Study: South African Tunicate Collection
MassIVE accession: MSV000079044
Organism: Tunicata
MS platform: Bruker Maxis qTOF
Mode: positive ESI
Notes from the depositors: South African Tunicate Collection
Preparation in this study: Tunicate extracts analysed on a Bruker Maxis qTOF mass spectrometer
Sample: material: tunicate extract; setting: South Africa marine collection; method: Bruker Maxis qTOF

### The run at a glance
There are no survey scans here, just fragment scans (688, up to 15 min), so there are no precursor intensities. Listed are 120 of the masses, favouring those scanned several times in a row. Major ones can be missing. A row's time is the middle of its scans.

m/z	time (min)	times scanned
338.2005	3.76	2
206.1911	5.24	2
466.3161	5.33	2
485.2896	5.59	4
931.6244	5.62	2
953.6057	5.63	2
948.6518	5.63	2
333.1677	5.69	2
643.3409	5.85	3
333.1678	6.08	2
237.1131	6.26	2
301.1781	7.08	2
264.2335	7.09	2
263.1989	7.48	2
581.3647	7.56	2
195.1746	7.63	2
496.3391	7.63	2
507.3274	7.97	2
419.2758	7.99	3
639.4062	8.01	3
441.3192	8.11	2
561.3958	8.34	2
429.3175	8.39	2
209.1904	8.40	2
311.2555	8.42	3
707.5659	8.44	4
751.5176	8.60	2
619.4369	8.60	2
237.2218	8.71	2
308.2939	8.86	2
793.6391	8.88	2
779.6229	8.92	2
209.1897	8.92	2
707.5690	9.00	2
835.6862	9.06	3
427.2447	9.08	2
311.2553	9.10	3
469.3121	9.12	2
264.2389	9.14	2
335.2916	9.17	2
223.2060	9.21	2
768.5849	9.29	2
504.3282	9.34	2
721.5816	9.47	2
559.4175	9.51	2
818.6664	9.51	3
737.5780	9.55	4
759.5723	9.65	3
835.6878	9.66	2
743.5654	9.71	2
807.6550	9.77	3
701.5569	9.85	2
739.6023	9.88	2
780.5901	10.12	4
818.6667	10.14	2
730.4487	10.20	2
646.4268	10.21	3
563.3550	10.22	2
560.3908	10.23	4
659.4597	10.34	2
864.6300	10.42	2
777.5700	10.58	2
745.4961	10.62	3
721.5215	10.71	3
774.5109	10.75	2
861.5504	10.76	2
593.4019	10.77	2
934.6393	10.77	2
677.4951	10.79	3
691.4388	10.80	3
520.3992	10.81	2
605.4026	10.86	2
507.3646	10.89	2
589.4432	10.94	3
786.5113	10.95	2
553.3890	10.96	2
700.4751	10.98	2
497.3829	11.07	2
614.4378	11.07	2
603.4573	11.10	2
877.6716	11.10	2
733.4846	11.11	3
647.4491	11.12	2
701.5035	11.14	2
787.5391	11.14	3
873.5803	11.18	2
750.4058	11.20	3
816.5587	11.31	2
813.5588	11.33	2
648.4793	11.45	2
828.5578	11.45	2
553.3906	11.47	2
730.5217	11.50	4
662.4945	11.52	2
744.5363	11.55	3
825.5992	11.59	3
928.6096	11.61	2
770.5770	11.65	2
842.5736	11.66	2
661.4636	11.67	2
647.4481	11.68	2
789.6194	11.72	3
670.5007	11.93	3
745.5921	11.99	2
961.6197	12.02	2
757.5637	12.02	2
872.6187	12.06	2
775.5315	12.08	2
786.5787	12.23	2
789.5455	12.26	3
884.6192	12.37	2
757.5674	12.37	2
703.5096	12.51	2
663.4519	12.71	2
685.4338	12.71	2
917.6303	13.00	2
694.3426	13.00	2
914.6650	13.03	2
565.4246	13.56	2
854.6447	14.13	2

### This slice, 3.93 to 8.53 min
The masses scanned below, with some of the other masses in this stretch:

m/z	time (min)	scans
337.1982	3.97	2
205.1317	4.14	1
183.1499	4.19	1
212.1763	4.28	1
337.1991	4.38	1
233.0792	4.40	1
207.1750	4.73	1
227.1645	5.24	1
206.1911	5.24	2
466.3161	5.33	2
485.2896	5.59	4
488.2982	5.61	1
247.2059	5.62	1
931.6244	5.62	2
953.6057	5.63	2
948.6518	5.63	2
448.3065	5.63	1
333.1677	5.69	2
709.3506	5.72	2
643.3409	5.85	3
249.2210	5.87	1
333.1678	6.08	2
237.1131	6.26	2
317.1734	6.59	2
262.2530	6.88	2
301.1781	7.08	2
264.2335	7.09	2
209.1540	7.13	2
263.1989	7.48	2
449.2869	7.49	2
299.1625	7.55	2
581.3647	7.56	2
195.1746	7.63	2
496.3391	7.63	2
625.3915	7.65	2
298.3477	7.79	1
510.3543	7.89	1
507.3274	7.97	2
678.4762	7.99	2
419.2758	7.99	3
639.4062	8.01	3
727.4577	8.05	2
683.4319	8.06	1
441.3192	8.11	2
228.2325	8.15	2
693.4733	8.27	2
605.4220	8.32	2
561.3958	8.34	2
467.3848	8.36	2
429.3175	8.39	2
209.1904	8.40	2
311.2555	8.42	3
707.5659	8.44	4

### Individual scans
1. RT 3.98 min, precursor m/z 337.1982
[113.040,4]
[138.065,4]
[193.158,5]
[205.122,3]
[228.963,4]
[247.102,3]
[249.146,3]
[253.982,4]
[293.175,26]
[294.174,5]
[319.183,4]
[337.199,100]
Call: Ion formula C15H25N6O3+; adduct and structure open.

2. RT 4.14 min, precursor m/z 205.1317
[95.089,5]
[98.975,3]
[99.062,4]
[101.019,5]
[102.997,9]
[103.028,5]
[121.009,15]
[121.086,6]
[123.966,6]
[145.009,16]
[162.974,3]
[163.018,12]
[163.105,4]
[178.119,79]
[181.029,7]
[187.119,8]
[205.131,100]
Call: Ion formula probably C10H18N2NaO+. This scan alone may not settle the call.

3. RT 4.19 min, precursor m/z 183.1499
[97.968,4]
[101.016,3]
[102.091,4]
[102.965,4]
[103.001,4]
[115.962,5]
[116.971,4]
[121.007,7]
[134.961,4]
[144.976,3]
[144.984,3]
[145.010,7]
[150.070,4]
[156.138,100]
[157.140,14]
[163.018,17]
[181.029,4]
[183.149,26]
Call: Ion C10H19N2O+, likely [M+H]+ of C10H18N2O; structure open. This scan alone may not settle the call. Estimated probability 0.92.
Fragment ions:
  m/z 183.149 C10H19N2O+ (precursor)
  m/z 156.138 C9H18NO+ loss of HCN
  m/z 102.091 C5H12NO+ loss of C5H7N

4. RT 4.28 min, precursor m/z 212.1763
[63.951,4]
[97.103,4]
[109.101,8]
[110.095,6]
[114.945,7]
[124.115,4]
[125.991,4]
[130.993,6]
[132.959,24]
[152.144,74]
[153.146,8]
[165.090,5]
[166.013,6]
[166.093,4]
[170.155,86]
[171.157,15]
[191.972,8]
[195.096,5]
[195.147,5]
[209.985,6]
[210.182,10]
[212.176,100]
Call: Ion formula probably C11H22N3O+. The call may need more than this one scan. Estimated probability 0.54.
Fragment ions:
  m/z 212.176 C11H22N3O+ (precursor)
  m/z 170.155 C10H20NO+ loss of CH2N2
  m/z 152.144 C10H18N+ loss of CH4N2O
  m/z 109.101 C8H13+

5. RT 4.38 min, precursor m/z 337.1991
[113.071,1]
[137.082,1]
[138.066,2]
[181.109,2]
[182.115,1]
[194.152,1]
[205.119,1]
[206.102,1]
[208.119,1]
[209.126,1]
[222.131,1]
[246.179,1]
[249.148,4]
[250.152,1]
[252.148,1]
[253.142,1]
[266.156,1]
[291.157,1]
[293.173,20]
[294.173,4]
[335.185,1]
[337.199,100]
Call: Likely C1CN(c2nc(N3CCOCC3)nc(N3CCOCC3)n2)CCO1 (C15H24N6O3, [M+H]+). Estimated probability 0.72.
Ranked candidates for C15H24N6O3 [M+H]+:
  C1CN(c2nc(N3CCOCC3)nc(N3CCOCC3)n2)CCO1, p=0.72
  4-(3,5-dimorpholin-4-yl-1,2,4-triazin-6-yl)morpholine, C1CN(c2nnc(N3CCOCC3)c(N3CCOCC3)n2)CCO1, p=0.04
  other, p=0.24
Fragment ions:
  m/z 337.199 C15H25N6O3+ (precursor)
  m/z 293.173 C13H21N6O2+ loss of C2H4O
  m/z 291.157 C13H19N6O2+ loss of C2H6O
  m/z 206.102 C9H12N5O+
  m/z 205.119 C9H13N6+
  m/z 181.109 C8H13N4O+
  m/z 138.066 C6H8N3O+
  m/z 137.082 C6H9N4+
  m/z 113.071 C5H9N2O+

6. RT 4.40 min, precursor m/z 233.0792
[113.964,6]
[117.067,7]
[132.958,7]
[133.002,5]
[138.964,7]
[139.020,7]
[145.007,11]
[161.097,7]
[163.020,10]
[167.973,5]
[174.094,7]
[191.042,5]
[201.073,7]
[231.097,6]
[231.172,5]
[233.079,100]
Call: Ion formula C11H14NaO4+; adduct and structure open. Another ion of the same compound would help confirm this.

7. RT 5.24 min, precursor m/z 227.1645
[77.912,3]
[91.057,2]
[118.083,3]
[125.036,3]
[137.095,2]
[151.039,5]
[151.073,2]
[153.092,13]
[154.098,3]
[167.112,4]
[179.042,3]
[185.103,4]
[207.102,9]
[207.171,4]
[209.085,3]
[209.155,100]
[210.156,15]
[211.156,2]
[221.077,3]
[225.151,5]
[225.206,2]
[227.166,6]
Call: Ion formula probably C13H23O3+. This scan alone may not settle the call. Estimated probability 0.88.
Fragment ions:
  m/z 227.166 C13H23O3+ (precursor)
  m/z 209.155 C13H21O2+ loss of H2O
  m/z 153.092 C9H13O2+ loss of C4H10O

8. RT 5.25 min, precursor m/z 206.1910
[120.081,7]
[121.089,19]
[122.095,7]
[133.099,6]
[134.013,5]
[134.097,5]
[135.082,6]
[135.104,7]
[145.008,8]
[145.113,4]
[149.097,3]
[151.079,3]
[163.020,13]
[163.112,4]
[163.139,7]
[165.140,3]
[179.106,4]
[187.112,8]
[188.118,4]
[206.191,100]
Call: Ion formula probably C14H24N+.

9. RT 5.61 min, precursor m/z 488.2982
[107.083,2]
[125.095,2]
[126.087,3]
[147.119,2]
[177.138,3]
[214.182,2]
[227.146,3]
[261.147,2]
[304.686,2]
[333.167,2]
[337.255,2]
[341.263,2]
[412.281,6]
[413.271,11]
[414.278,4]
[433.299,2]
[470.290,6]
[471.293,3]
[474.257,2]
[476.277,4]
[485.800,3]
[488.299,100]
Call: [M+Na]+ of C26H43NO6; a weak lead is glycocholic acid, CC(CCC(=O)NCC(=O)O)C1CCC2C3C(O)CC4CC(O)CCC4(C)C3CC(O)C12C or something close to it. Estimated probability 0.58.
Fragment ions:
  m/z 488.299 C26H43NNaO6+ (precursor)
  m/z 470.290 C26H41NNaO5+ loss of H2O
  m/z 433.299 C26H41O5+ loss of H2NNaO
  m/z 413.271 C26H37O4+
  m/z 337.255 C24H33O+
  m/z 333.167 C17H26NaO5+
  m/z 214.182 C12H24NO2+
  m/z 125.095 C8H13O+

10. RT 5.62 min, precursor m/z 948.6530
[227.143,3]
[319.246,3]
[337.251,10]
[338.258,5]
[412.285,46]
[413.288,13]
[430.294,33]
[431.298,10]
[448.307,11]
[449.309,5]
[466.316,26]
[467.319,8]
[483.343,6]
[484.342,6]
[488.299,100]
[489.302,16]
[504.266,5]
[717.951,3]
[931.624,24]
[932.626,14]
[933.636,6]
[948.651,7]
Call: Elutes with scan 9, and the two masses fit one molecule, C26H43NO6, as [M+Na]+ there and [2M+NH4]+ here. [2M+NH4]+ of C26H43NO6; a weak lead is glycocholic acid, CC(CCC(=O)NCC(=O)O)C1CCC2C3C(O)CC4CC(O)CCC4(C)C3CC(O)C12C or something close to it. Another ion of the same compound would help confirm this. Estimated probability 0.54.
Fragment ions:
  m/z 948.651 C52H90N3O12+ (precursor)
  m/z 932.626 C51H86N3O12+ loss of CH4
  m/z 931.624 C52H87N2O12+ loss of NH3
  m/z 483.343 C26H47N2O6+
  m/z 448.307 C26H42NO5+
  m/z 412.285 C26H38NO3+
  m/z 338.258 C22H32N3+

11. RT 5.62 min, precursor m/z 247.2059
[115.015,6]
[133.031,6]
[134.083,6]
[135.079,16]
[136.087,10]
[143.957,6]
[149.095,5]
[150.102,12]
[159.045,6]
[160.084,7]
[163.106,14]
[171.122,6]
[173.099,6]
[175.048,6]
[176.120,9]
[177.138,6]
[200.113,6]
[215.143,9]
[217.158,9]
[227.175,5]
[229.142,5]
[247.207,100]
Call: Ion formula probably C17H27O+.

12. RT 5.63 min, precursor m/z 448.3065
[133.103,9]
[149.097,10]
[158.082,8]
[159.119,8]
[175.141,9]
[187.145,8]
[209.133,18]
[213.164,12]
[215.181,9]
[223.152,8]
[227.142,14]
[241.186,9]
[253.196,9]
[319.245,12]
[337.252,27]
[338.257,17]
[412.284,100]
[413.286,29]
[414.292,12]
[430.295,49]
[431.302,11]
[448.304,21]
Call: Comes out with scan 9, and together they fit one molecule, C26H43NO6, as [M+Na]+ there and [M+H-H2O]+ here. Tentatively glycocholic acid, CC(CCC(=O)NCC(=O)O)C1CCC2C3C(O)CC4CC(O)CCC4(C)C3CC(O)C12C (C26H43NO6, [M+H-H2O]+). Estimated probability 0.60.
Ranked candidates:
  glycocholic acid, CC(CCC(=O)NCC(=O)O)C1CCC2C3C(O)CC4CC(O)CCC4(C)C3CC(O)C12C as [M+H-H2O]+, p=0.60
  7-oxo-glycolithocholate, CC(CCC(=O)NCC(=O)O)C1CCC2C3C(=O)CC4CC(O)CCC4(C)C3CCC12C as [M+H]+, p=0.07
  other, p=0.33
Fragment ions:
  m/z 448.304 C26H42NO5+ (precursor)
  m/z 430.295 C26H40NO4+ loss of H2O
  m/z 412.284 C26H38NO3+ loss of 2 H2O
  m/z 337.252 C24H33O+
  m/z 319.245 C24H31+
  m/z 253.196 C19H25+
  m/z 227.142 C16H19O+
  m/z 215.181 C16H23+
  m/z 213.164 C16H21+
  m/z 209.133 C16H17+
  m/z 158.082 C7H12NO3+
  m/z 149.097 C10H13O+

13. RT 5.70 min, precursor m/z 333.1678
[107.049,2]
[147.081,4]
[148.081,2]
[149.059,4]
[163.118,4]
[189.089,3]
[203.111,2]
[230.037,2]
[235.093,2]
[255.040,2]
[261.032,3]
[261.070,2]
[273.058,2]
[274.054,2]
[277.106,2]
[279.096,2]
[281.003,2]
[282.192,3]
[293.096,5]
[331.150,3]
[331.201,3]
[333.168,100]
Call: Ion formula probably C17H26NaO5+. This scan alone may not settle the call.

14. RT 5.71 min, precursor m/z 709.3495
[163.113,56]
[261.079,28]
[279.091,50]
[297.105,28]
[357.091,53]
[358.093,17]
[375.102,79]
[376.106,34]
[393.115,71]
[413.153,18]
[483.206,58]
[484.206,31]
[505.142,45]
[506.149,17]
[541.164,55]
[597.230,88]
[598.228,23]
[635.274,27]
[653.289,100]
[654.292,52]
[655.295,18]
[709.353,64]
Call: Mass differences fit C4H8 to 653.289. Low-mass fragments fit 163.113 C11H15O+. No formula scored well. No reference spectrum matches.

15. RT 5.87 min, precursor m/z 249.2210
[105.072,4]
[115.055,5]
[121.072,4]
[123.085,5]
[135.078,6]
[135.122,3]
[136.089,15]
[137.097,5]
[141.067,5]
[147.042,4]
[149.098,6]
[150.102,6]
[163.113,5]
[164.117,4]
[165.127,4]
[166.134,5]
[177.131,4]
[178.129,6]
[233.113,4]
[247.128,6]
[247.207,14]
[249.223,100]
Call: Ion formula probably C17H29O+.

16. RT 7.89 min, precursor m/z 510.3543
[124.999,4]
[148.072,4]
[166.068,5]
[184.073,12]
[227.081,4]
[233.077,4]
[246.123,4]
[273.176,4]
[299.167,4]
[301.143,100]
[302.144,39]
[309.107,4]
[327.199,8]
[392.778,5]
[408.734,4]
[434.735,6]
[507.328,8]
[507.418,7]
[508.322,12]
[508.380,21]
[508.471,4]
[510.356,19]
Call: Ion formula probably C25H53NO7P+. Estimated probability 0.58. Likely class: Glycerophospholipids.
Fragment ions:
  m/z 510.356 C25H53NO7P+ (precursor)
  m/z 301.143 C11H26O7P+
  m/z 184.073 C5H15NO4P+
  m/z 124.999 C2H6O4P+

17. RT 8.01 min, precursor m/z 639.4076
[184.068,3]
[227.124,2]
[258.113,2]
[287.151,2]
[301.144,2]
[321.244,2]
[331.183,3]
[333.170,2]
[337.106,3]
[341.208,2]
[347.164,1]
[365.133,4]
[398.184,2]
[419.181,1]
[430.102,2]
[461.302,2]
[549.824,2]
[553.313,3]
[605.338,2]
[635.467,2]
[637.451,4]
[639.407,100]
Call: Ion formula probably C33H60NaO10+. Another ion of the same compound would help confirm this.

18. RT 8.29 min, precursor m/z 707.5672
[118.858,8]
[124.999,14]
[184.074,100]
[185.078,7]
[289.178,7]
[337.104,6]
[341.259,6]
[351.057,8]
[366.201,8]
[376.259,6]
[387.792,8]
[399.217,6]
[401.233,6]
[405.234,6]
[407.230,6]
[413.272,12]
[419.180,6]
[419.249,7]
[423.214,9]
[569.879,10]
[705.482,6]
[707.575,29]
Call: A weak lead: PC O-30:1, C38H76NO7P, [M+NH4]+. Estimated probability 0.70.
Fragment ions:
  m/z 707.575 C38H80N2O7P+ (precursor)
  m/z 376.259 C19H39NO4P+
  m/z 184.074 C5H15NO4P+

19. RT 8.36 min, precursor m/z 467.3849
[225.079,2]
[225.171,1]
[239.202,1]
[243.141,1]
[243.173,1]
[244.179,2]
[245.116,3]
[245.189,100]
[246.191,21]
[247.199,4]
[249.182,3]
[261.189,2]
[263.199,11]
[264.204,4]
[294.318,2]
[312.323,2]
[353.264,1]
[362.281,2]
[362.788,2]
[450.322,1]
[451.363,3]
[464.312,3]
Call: Ion formula probably C30H52NaO2+. Estimated probability 0.85.

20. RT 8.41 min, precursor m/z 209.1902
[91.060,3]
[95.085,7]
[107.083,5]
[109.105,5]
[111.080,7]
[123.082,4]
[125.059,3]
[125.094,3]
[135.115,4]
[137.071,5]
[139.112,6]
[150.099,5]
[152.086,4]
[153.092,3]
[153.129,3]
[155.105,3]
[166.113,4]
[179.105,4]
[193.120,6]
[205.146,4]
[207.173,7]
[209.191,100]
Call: Ion formula C14H25O+; adduct and structure open.

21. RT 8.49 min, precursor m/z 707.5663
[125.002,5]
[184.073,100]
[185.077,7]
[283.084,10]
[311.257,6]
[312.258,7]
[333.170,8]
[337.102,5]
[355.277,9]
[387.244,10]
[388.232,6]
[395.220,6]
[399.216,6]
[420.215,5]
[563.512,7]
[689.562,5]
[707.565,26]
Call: A weak lead: PC O-30:1, C38H76NO7P, [M+NH4]+. Estimated probability 0.60.
Fragment ions:
  m/z 707.565 C38H80N2O7P+ (precursor)
  m/z 689.562 C38H78N2O6P+ loss of H2O
  m/z 395.220 C18H36O7P+
  m/z 311.257 C19H35O3+
  m/z 184.073 C5H15NO4P+

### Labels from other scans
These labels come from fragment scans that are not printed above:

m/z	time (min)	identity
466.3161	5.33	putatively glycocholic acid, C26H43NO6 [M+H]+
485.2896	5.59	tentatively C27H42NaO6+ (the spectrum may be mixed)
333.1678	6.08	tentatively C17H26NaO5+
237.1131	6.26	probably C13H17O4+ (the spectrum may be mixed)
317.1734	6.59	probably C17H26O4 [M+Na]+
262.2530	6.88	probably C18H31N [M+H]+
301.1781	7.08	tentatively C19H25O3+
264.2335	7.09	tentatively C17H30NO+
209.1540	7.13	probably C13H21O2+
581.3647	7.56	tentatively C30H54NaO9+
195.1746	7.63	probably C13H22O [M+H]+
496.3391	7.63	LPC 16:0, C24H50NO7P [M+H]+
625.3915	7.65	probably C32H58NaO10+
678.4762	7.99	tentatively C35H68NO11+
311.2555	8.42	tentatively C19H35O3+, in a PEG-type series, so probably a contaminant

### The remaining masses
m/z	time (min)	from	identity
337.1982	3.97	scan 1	probably C15H25N6O3+
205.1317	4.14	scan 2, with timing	probably [M+Na]+ of the molecule that gives 183.1499 (C10H18N2O)
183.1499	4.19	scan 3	probably C10H18N2O [M+H]+
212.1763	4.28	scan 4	tentatively C11H22N3O+
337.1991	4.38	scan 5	likely C1CN(c2nc(N3CCOCC3)nc(N3CCOCC3)n2)CCO1, C15H24N6O3 [M+H]+, usually a lab contaminant
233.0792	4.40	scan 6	probably C11H14NaO4+
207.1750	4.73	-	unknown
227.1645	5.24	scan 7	tentatively C13H23O3+
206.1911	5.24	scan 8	tentatively C14H24N+
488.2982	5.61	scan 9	tentatively glycocholic acid or an isomer, C26H43NO6 [M+Na]+
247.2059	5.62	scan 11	tentatively C17H27O+
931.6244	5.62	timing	probably [2M+H]+ of the molecule that gives 488.2982 (tentatively glycocholic acid or an isomer)
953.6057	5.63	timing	probably [2M+Na]+ of the molecule that gives 488.2982 (tentatively glycocholic acid or an isomer)
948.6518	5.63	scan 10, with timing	probably [2M+NH4]+ of the molecule that gives 488.2982 (tentatively glycocholic acid or an isomer)
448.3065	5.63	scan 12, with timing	probably [M+H-H2O]+ of the molecule that gives 488.2982 (tentatively glycocholic acid or an isomer)
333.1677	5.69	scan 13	tentatively C17H26NaO5+
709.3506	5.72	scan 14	unknown
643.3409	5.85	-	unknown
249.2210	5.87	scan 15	tentatively C17H29O+
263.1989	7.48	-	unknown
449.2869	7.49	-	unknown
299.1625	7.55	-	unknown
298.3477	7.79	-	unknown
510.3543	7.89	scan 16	tentatively C25H53NO7P+
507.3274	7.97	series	probably an ethoxylated polymer, in a series 44.026 Da apart in neutral mass
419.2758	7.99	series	probably an ethoxylated polymer, in a series 44.026 Da apart in neutral mass
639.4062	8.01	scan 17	tentatively C33H60NaO10+, in a PEG-type series, so probably a contaminant
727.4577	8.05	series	probably an ethoxylated polymer, in a series 44.026 Da apart in neutral mass
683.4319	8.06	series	probably an ethoxylated polymer, in a series 44.026 Da apart in neutral mass
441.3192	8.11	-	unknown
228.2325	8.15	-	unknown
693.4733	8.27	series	probably an ethoxylated polymer, in a series 44.026 Da apart in neutral mass
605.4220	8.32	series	probably an ethoxylated polymer, in a series 44.026 Da apart in neutral mass
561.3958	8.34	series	probably an ethoxylated polymer, in a series 44.026 Da apart in neutral mass
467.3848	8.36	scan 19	tentatively C30H52NaO2+
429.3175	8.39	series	probably an ethoxylated polymer, in a series 44.026 Da apart in neutral mass
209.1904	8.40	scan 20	probably C14H25O+
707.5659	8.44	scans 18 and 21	tentatively PC O-30:1, C38H76NO7P [M+NH4]+

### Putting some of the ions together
- At 4.19 min, 2 masses probably come from one molecule, C10H18N2O: 183.1499 [M+H]+ and 205.1317 [M+Na]+.
- At 5.61 min, 5 masses probably come from one molecule, tentatively glycocholic acid or an isomer (C26H43NO6): 488.2982 [M+Na]+, 448.3065 [M+H-H2O]+, 931.6244 [2M+H]+, 953.6057 [2M+Na]+ and 948.6518 [2M+NH4]+.